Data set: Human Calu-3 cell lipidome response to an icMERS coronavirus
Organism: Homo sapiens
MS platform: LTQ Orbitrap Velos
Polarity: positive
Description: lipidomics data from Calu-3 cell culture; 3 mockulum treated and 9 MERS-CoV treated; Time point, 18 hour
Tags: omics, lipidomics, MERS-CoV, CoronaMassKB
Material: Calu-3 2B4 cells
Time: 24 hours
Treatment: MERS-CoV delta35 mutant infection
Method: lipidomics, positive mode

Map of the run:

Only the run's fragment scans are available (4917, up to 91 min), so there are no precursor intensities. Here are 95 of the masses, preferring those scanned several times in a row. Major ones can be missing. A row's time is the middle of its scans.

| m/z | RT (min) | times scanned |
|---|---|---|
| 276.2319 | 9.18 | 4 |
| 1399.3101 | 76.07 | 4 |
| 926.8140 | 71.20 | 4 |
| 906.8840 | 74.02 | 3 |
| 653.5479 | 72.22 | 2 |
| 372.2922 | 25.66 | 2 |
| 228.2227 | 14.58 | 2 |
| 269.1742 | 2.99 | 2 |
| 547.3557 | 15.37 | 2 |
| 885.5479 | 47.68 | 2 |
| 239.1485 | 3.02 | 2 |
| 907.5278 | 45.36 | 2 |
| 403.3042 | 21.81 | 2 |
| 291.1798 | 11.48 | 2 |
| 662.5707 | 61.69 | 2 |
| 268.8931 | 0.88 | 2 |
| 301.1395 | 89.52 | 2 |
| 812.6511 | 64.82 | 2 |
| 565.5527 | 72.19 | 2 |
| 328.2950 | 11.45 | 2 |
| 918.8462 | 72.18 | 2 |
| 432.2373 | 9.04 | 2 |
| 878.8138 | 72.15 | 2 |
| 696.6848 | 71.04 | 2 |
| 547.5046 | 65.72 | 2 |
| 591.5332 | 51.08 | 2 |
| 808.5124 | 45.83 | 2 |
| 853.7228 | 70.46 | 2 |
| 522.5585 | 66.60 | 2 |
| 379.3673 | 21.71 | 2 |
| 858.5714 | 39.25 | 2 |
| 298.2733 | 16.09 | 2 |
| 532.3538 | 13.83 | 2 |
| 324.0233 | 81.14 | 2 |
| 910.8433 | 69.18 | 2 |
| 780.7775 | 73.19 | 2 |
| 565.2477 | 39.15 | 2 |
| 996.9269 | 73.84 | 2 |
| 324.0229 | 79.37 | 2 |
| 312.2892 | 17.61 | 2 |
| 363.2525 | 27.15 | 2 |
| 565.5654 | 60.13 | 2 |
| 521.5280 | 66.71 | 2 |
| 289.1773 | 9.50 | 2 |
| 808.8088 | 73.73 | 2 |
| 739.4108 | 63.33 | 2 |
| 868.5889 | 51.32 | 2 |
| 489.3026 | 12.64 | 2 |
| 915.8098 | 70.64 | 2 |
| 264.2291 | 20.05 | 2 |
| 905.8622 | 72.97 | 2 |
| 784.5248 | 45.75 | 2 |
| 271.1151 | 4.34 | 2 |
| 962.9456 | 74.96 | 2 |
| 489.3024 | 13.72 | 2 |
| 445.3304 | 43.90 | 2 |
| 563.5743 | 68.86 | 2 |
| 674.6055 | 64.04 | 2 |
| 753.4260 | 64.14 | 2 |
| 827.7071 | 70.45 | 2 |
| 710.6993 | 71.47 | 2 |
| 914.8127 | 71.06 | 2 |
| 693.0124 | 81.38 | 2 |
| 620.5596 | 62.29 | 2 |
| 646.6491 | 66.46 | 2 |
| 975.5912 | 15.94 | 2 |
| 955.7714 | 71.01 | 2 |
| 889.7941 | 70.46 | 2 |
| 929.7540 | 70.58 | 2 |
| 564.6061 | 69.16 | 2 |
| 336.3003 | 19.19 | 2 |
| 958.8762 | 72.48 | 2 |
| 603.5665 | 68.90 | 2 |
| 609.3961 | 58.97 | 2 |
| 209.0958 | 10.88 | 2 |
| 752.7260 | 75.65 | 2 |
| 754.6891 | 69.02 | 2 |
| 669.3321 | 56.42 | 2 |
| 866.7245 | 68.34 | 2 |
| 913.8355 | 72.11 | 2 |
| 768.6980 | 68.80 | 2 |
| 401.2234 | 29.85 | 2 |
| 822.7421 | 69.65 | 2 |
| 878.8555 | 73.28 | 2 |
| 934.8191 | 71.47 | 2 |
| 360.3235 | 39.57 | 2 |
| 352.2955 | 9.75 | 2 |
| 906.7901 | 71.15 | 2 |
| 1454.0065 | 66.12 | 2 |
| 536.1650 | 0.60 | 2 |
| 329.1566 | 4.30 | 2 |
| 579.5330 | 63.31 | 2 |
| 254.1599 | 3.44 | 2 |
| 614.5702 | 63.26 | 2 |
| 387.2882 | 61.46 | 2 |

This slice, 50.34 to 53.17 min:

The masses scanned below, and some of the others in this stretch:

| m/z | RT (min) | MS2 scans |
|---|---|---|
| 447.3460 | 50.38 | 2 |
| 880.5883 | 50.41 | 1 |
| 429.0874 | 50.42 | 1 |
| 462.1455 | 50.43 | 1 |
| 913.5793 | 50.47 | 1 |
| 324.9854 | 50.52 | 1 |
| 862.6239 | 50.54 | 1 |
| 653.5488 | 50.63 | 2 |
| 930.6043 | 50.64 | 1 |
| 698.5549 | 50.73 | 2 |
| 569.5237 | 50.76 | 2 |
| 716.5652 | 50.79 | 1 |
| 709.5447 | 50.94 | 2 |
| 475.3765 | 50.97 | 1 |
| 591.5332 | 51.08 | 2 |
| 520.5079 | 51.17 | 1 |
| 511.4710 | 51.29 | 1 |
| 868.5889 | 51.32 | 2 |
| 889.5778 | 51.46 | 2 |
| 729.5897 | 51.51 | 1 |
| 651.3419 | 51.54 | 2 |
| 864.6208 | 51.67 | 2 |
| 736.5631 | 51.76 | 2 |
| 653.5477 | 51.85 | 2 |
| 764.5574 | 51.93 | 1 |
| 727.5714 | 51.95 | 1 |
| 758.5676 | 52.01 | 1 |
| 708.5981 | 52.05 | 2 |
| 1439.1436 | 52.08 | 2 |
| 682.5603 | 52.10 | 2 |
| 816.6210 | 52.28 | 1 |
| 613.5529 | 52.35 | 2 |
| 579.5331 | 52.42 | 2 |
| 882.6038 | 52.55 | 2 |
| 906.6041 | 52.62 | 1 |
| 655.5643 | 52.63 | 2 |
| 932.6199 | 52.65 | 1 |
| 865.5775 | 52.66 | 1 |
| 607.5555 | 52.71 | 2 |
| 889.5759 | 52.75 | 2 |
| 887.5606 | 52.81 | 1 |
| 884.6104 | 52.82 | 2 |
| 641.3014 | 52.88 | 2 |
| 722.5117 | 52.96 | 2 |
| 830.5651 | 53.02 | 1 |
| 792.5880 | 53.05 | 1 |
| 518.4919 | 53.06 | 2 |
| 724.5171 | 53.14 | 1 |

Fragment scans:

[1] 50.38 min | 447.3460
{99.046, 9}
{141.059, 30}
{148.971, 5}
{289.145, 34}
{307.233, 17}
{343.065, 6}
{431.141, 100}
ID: Ion formula probably C28H47O4+. Much of the strong signal is not assigned to this ion.

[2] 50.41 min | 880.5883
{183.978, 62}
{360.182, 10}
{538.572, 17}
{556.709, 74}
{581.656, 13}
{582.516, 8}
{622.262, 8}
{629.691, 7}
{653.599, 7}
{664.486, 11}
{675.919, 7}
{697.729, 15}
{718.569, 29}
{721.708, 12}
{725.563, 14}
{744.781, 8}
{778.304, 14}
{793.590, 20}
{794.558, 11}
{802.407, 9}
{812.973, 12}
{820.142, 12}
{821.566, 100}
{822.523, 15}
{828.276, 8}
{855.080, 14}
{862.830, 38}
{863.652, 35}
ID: Ion formula probably C45H87NO13P+. A better scan would help confirm this. Much of the strong signal is not assigned to this ion.

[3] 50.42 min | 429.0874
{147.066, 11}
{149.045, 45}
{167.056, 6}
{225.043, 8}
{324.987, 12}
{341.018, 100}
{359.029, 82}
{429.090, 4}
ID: Likely siloxane background ion.

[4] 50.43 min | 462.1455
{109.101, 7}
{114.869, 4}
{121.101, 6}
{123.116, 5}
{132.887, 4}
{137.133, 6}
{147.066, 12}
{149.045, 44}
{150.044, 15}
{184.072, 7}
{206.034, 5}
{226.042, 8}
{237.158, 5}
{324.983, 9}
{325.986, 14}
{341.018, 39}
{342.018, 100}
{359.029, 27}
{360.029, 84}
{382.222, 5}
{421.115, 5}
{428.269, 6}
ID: Fragments with one fitting formula: 147.066 C6H11O4+, 137.133 C10H17+, 121.101 C9H13+, 109.101 C8H13+.

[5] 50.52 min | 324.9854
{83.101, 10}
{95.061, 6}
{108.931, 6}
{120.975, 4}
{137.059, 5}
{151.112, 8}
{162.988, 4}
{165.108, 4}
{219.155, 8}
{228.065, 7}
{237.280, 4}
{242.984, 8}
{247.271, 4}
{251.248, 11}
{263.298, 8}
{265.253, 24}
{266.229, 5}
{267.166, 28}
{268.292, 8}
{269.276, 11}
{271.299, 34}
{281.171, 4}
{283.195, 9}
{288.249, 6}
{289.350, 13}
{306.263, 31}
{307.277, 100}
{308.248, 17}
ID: Fragments with one fitting formula: 95.061 C5H7N2+.

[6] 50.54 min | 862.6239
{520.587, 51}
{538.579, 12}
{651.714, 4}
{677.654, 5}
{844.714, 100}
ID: Ion formula C46H88NO13+; adduct and structure open. A better scan would help confirm this. Much of the strong signal is not assigned to this ion.

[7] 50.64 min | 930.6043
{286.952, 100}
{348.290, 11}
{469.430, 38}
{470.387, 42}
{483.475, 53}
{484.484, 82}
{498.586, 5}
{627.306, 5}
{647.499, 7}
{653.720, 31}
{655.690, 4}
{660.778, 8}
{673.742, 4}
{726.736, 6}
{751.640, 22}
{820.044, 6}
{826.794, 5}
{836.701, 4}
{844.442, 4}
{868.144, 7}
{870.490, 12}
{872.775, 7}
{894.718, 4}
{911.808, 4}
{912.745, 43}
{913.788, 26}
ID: Ion formula probably C49H89NO13P+.

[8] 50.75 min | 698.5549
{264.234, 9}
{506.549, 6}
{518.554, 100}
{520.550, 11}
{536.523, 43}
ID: Likely inorganic or metal-containing ion.

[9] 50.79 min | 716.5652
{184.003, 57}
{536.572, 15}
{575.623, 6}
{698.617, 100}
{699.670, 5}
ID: Ion formula probably C40H78NO9+. A better scan would help confirm this. Much of the strong signal is not assigned to this ion.

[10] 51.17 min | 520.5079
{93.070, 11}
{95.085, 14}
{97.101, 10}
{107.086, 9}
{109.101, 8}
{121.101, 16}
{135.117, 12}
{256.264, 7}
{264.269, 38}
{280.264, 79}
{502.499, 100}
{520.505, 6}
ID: Ion formula C34H66NO2+; adduct and structure open.
Peak formulas, by exact mass:
520.505 C34H66NO2+ (precursor)
502.499 C34H64NO+ (loss of H2O)
280.264 C18H34NO+
264.269 C18H34N+
256.264 C16H34NO+
135.117 C10H15+
121.101 C9H13+
109.101 C8H13+
107.086 C8H11+
97.101 C7H13+
95.085 C7H11+
93.070 C7H9+

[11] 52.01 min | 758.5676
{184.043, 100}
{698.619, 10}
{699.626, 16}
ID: Ion formula C42H81NO8P+; adduct and structure open.

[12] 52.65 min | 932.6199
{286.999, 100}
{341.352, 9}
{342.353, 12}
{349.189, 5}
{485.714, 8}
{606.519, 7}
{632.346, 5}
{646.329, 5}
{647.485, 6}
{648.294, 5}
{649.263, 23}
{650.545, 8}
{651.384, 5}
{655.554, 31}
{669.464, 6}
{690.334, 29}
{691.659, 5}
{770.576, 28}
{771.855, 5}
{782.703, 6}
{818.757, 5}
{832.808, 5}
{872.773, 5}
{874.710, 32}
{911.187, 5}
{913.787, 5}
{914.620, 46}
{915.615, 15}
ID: Ion formula probably C49H91NO13P+. A better scan would help confirm this.

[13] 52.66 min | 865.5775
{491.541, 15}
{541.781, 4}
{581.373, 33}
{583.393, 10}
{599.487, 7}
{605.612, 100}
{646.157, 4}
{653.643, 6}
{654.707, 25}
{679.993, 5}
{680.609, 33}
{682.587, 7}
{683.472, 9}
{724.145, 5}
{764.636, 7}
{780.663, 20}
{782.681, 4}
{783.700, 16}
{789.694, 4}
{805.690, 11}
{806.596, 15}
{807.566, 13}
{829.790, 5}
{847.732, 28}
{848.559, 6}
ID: Ion formula probably C45H86O13P+. Another ion of the same compound would help confirm this.

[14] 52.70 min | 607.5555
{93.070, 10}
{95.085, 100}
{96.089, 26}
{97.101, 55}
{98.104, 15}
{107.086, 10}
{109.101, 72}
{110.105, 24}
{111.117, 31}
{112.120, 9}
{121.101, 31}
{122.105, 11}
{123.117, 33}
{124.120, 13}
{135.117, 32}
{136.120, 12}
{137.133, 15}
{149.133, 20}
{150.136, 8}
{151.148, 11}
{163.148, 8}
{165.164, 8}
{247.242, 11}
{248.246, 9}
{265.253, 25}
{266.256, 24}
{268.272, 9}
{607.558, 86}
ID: Ion formula probably C39H73O4+.

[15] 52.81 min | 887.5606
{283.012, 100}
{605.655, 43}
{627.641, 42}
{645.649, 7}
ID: Likely the lipid PI 36:1 (C45H85O13P, [M+Na]+). A better scan would help confirm this.

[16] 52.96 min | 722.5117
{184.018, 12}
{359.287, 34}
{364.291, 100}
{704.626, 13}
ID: Ion formula C41H73NO7P+; adduct and structure open. A better scan would help confirm this.

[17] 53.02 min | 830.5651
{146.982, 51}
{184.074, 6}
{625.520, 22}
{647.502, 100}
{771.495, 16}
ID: C46H82NNaO8P+; most likely C46H82NO8P as [M+Na]+. No structure assigned.
Peak formulas, by exact mass:
771.495 C43H73NaO8P+ (loss of C3H9N)
146.982 C2H5NaO4P+

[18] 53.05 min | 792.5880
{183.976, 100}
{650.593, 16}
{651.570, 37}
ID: Likely the lipid PC 38:4 (C46H84NO8P, [M+H-H2O]+). A better scan would help confirm this.

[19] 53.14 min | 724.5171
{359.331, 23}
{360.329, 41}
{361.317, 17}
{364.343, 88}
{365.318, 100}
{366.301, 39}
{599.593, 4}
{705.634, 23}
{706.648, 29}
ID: Ion formula probably C41H73NO7P+. What was isolated is the M+2 isotope of that ion.

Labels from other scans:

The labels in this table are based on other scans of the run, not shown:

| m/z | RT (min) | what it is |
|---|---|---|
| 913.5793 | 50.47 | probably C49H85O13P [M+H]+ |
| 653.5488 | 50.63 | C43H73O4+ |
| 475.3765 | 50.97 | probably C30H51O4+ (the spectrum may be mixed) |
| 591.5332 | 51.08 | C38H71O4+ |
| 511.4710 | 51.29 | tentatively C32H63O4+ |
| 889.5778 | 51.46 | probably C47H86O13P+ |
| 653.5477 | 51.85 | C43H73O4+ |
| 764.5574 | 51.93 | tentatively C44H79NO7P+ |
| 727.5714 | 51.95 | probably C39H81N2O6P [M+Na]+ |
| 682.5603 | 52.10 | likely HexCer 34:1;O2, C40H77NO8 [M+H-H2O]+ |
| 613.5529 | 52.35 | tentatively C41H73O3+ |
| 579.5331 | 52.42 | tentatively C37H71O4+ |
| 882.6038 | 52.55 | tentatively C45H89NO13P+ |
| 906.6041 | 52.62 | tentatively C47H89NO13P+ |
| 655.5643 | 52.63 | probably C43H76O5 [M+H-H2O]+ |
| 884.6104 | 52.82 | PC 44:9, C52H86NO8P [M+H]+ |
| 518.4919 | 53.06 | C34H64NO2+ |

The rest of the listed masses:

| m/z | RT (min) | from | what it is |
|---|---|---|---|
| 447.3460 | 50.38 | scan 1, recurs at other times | tentatively C28H47O4+ (the spectrum may be mixed) (perhaps background, or a peak's tail) |
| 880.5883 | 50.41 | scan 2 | tentatively C45H87NO13P+ (the spectrum may be mixed) |
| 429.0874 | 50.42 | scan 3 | probably a siloxane background ion |
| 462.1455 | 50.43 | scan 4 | unknown |
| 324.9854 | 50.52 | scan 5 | unknown |
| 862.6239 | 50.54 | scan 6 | probably C46H88NO13+ (the spectrum may be mixed) |
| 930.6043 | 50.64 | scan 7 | tentatively C49H89NO13P+ |
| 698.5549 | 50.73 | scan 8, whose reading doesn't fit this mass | unknown |
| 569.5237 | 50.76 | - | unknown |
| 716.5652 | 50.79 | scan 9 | tentatively C40H78NO9+ (the spectrum may be mixed) |
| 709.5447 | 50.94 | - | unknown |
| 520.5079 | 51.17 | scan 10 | C34H66NO2+ |
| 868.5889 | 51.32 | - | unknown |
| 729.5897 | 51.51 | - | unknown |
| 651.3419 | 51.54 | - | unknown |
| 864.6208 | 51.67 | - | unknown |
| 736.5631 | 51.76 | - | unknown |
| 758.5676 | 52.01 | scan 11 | C42H81NO8P+ |
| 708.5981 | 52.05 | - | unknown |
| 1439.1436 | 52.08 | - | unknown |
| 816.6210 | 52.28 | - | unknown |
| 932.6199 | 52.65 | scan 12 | tentatively C49H91NO13P+ |
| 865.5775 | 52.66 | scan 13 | tentatively C45H86O13P+ |
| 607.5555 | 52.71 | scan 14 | perhaps an isotope peak of C39H73O4+ |
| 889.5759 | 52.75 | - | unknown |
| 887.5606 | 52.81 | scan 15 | likely PI 36:1, C45H85O13P [M+Na]+ |
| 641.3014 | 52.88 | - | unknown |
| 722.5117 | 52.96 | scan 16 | probably C41H73NO7P+ |
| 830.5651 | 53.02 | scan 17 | probably C46H82NO8P [M+Na]+ |
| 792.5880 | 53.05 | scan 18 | likely PC 38:4, C46H84NO8P [M+H-H2O]+ |
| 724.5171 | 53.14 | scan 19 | perhaps an isotope peak of C41H73NO7P+ |